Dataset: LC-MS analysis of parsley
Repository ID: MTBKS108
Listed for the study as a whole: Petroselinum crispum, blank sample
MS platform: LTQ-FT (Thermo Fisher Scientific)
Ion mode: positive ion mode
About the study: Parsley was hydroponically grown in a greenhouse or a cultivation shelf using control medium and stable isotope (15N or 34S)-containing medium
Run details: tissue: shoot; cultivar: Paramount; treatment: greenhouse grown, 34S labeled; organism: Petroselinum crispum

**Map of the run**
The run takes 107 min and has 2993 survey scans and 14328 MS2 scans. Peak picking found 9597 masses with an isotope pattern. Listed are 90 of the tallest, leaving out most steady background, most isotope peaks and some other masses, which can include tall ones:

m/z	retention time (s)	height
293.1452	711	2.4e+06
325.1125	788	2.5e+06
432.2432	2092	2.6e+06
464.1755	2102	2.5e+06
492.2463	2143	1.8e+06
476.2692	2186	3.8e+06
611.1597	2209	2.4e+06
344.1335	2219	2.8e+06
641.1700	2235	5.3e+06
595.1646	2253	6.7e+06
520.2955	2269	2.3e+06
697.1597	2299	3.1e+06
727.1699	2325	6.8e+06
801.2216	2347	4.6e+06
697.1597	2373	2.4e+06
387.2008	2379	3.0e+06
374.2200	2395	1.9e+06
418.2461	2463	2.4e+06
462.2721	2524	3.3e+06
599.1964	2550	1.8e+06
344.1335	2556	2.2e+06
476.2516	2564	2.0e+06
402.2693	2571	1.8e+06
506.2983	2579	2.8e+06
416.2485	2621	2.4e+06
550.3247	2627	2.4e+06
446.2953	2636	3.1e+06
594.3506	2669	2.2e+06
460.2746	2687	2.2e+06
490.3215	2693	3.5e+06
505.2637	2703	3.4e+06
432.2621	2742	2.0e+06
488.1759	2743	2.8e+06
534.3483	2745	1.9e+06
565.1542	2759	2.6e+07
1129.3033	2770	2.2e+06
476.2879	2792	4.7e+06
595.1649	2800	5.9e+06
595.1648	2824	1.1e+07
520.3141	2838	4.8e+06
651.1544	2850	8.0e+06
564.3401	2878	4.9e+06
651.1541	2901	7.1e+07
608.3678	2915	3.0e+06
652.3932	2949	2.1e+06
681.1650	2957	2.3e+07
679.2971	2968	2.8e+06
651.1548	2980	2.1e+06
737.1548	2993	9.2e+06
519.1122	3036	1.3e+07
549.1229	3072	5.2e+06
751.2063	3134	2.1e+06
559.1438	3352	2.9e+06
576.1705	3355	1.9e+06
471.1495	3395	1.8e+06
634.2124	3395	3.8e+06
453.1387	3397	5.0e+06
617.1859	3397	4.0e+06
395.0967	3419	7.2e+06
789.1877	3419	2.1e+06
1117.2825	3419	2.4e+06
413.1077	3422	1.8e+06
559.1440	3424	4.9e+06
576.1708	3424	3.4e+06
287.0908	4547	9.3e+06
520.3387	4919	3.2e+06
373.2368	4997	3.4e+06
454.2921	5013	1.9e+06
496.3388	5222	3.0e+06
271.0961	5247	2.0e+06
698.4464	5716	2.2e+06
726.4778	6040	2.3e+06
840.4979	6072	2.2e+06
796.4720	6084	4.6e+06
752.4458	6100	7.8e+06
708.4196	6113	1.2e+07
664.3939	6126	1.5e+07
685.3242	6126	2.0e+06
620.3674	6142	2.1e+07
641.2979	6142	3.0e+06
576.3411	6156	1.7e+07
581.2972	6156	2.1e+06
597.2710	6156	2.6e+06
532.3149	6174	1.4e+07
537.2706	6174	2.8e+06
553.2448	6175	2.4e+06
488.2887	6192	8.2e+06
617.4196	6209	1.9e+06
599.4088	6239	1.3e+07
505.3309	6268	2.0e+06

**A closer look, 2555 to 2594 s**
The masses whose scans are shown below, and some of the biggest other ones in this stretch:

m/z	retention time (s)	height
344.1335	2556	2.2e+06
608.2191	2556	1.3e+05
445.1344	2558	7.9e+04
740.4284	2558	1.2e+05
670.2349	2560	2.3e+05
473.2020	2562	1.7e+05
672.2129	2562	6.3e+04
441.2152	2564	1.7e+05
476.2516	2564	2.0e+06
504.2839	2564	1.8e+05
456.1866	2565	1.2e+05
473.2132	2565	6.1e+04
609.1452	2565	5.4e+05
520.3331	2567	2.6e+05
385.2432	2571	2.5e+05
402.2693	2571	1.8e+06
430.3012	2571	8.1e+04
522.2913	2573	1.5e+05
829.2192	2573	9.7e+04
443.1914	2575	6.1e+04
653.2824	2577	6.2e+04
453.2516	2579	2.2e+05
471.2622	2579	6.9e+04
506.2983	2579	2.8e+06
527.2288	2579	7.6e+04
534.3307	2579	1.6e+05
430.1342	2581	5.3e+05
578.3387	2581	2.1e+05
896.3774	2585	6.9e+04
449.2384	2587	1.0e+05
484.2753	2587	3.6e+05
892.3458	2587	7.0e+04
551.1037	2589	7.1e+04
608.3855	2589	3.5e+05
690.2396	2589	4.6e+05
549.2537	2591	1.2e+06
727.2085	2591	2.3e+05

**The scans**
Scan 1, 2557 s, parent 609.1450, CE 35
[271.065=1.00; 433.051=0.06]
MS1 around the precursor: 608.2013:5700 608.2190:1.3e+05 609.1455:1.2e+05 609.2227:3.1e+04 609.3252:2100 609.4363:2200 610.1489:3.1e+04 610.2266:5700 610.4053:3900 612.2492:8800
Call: Tentative composition C27H29O16+. Estimated probability 0.65.
Candidates for C27H28O16 [M+H]+, with the chance of each: O=C(O)C1OC(Oc2cc3oc(-c4ccccc4)cc(=O)c3c(O)c2OC2OC(CO)C(O)C(O)C2O)C(O)C(O)C1O (0.16) | Apigenin 7-glucuronosyl-glucoside, O=C(O)C1OC(OCC2OC(Oc3cc(O)c4c(=O)cc(-c5ccc(O)cc5)oc4c3)C(O)C(O)C2O)C(O)C(O)C1O (0.06) | O=C(OC1OC(CO)C(O)C(O)C1O)C1OC(Oc2cc(O)c3c(=O)cc(-c4ccc(O)cc4)oc3c2)C(O)C(O)C1O (0.05) | not listed (0.73)
Annotated peaks: m/z 271.065 C8H15O10+

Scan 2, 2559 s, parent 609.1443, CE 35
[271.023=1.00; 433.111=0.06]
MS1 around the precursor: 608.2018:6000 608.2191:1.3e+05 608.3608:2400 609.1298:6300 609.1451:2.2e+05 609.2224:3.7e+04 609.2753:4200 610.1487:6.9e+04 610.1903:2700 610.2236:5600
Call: Tentative composition C27H29O16+. Estimated probability 0.65.
Annotated peaks: m/z 433.111 C21H21O10+

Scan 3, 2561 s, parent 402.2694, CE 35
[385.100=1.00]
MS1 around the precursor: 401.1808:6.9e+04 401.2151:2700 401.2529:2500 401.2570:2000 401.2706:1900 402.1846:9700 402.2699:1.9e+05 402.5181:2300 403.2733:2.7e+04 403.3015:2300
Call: Composition C17H40NO9+; not identified further. A better scan would help confirm this. Some main peaks are unassigned, so the spectrum may be mixed.

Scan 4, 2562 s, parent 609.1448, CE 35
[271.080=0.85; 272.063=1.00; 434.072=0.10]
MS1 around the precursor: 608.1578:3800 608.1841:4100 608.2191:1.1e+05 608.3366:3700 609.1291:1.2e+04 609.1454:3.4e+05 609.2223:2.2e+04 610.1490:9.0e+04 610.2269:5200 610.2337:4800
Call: Tentative composition C27H29O16+. A better scan would help confirm this. Estimated probability 0.74.
Annotated peaks: m/z 271.080 C12H15O7+

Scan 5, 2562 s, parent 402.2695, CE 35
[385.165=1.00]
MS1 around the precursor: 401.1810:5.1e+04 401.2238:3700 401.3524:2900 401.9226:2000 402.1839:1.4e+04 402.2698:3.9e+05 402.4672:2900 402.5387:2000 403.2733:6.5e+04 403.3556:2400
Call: Composition C17H40NO9+; not identified further. A better scan would help confirm this. Some main peaks are unassigned, so the spectrum may be mixed.

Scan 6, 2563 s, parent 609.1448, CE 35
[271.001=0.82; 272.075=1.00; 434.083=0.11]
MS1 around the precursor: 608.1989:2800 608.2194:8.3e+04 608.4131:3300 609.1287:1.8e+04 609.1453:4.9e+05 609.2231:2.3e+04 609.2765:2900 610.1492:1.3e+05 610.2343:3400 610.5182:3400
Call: Composition C27H29O16+; not identified further. A better scan would help confirm this.

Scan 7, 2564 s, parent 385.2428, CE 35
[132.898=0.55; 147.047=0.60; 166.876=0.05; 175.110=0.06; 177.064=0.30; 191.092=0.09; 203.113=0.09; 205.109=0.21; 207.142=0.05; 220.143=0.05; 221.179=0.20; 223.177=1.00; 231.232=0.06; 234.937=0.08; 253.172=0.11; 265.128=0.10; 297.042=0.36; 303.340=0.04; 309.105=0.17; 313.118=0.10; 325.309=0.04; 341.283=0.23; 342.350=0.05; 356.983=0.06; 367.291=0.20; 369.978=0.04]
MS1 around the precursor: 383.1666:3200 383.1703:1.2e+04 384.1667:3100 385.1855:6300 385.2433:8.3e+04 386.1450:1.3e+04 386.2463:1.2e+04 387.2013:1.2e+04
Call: Composition C17H37O9+; not identified further. Another ion of the same compound would help confirm this. Some main peaks are unassigned, so the spectrum may be mixed.

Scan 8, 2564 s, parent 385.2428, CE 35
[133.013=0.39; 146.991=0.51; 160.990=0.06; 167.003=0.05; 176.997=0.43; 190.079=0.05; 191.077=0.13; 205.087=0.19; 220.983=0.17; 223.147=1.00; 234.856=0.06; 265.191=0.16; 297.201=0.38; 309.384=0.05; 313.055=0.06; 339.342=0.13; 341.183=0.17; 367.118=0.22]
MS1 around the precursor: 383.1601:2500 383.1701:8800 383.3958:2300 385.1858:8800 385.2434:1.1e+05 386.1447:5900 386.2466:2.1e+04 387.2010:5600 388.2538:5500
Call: Composition C17H37O9+; not identified further. Another ion of the same compound would help confirm this. Some main peaks are unassigned, so the spectrum may be mixed.

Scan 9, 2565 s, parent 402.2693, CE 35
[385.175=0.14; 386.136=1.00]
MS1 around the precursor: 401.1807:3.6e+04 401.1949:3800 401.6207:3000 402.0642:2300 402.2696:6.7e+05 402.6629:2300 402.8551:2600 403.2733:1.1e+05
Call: Composition C17H40NO9+; not identified further. A better scan would help confirm this. Some main peaks are unassigned, so the spectrum may be mixed.

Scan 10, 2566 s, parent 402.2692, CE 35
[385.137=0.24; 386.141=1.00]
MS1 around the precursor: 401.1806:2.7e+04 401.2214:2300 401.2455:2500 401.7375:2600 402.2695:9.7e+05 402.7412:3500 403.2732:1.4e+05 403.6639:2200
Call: Composition C17H40NO9+; not identified further. A better scan would help confirm this. Some main peaks are unassigned, so the spectrum may be mixed.

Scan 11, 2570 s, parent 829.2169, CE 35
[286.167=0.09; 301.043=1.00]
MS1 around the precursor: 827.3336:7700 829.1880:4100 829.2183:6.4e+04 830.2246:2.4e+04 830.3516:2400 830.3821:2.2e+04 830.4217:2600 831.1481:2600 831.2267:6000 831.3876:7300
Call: Tentative composition C39H41O20+. A better scan would help confirm this.

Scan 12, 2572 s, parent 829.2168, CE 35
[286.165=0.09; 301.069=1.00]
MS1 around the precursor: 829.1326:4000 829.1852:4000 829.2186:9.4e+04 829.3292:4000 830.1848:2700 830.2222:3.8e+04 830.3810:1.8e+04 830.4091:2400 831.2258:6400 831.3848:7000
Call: Tentative composition C39H41O20+. A better scan would help confirm this.

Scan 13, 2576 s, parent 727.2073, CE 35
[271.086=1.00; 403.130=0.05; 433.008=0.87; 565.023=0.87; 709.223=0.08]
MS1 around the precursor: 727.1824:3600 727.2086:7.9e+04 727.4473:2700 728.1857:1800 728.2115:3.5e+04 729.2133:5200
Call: Tentative composition C32H39O19+. A better scan would help confirm this. Some main peaks are unassigned, so the spectrum may be mixed.

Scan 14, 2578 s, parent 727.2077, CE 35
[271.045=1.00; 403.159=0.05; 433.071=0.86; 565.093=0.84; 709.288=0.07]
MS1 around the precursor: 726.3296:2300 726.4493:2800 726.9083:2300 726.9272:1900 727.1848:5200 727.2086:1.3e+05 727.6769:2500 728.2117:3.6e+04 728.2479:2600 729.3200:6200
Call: Tentative composition C32H39O19+. A better scan would help confirm this.

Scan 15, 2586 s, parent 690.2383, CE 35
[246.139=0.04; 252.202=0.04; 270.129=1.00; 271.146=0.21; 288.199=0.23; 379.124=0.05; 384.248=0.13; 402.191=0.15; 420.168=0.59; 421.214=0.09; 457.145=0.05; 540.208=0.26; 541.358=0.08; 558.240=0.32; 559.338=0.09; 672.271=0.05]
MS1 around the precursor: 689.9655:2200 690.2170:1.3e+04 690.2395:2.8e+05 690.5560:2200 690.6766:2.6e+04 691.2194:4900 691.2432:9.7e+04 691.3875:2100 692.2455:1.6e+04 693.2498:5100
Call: Composition C33H40NO15+; not identified further. A better scan would help confirm this.

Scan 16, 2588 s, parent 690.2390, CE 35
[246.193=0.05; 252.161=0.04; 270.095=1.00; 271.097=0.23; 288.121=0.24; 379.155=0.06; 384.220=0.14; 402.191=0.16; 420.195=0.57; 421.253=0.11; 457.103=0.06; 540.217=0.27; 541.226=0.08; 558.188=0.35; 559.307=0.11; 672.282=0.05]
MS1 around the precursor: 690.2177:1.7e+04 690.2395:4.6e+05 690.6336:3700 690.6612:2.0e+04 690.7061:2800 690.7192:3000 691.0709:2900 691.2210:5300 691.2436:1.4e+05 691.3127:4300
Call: Ion C33H40NO15+, likely [M+H]+ of C33H39NO15; structure open. A better scan would help confirm this. Estimated probability 0.88.
Annotated peaks: m/z 288.121 C13H20O7+• | m/z 379.155 C23H23O5+ | m/z 402.191 C22H28NO6+ | m/z 558.188 C32H30O9+•

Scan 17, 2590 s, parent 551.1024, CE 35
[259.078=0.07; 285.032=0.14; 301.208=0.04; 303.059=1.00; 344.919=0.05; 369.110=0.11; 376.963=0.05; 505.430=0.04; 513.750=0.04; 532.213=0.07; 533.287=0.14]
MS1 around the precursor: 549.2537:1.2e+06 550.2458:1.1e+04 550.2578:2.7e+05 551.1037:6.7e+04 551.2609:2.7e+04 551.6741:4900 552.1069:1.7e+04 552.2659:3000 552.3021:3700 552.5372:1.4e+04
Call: Ranked ion formulas (unconfirmed): C18H24N4O14P+, score 0.50. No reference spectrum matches.

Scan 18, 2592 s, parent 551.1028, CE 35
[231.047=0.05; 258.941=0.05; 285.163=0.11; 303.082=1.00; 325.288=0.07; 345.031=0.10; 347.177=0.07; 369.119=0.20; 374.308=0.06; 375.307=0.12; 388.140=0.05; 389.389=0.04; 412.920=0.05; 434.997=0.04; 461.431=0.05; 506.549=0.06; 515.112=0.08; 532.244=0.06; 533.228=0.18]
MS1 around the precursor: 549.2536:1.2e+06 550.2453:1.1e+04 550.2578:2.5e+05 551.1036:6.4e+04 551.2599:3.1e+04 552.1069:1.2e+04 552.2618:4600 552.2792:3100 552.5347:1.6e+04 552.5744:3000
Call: Tentative composition C24H23O15+. Estimated probability 0.57.
Annotated peaks: m/z 345.031 C9H13O14+

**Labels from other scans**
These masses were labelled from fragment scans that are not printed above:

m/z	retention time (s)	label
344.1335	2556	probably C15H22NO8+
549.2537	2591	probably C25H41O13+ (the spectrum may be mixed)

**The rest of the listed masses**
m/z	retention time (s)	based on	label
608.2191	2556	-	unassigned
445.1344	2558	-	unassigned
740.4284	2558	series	likely an ethoxylated polymer, one of a series 44.026 Da apart in neutral mass
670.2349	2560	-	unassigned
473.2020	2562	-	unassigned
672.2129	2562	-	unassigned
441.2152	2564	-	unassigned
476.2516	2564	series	likely an ethoxylated polymer, one of a series 44.026 Da apart in neutral mass
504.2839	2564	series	likely an ethoxylated polymer, one of a series 44.026 Da apart in neutral mass
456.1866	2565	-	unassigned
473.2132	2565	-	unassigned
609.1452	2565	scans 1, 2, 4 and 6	tentatively C27H29O16+
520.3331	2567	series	likely an ethoxylated polymer, one of a series 44.026 Da apart in neutral mass
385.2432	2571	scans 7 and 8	probably C17H37O9+ (the spectrum may be mixed), in a PEG-type series, so probably a contaminant
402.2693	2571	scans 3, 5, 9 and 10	probably C17H40NO9+ (the spectrum may be mixed), in a PEG-type series, so probably a contaminant
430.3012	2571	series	likely an ethoxylated polymer, one of a series 44.026 Da apart in neutral mass
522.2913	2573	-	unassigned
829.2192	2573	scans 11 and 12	tentatively C39H41O20+
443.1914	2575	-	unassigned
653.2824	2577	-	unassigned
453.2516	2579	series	likely an ethoxylated polymer, one of a series 44.026 Da apart in neutral mass
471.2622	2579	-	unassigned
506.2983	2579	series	likely an ethoxylated polymer, one of a series 44.026 Da apart in neutral mass
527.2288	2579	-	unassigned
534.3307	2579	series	likely an ethoxylated polymer, one of a series 44.026 Da apart in neutral mass
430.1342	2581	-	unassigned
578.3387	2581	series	likely an ethoxylated polymer, one of a series 44.026 Da apart in neutral mass
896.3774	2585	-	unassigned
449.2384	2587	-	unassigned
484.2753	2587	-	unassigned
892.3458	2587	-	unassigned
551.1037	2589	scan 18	tentatively C24H23O15+
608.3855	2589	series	likely an ethoxylated polymer, one of a series 44.026 Da apart in neutral mass
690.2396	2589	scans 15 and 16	probably C33H39NO15 [M+H]+
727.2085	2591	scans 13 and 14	tentatively C32H39O19+ (the spectrum may be mixed)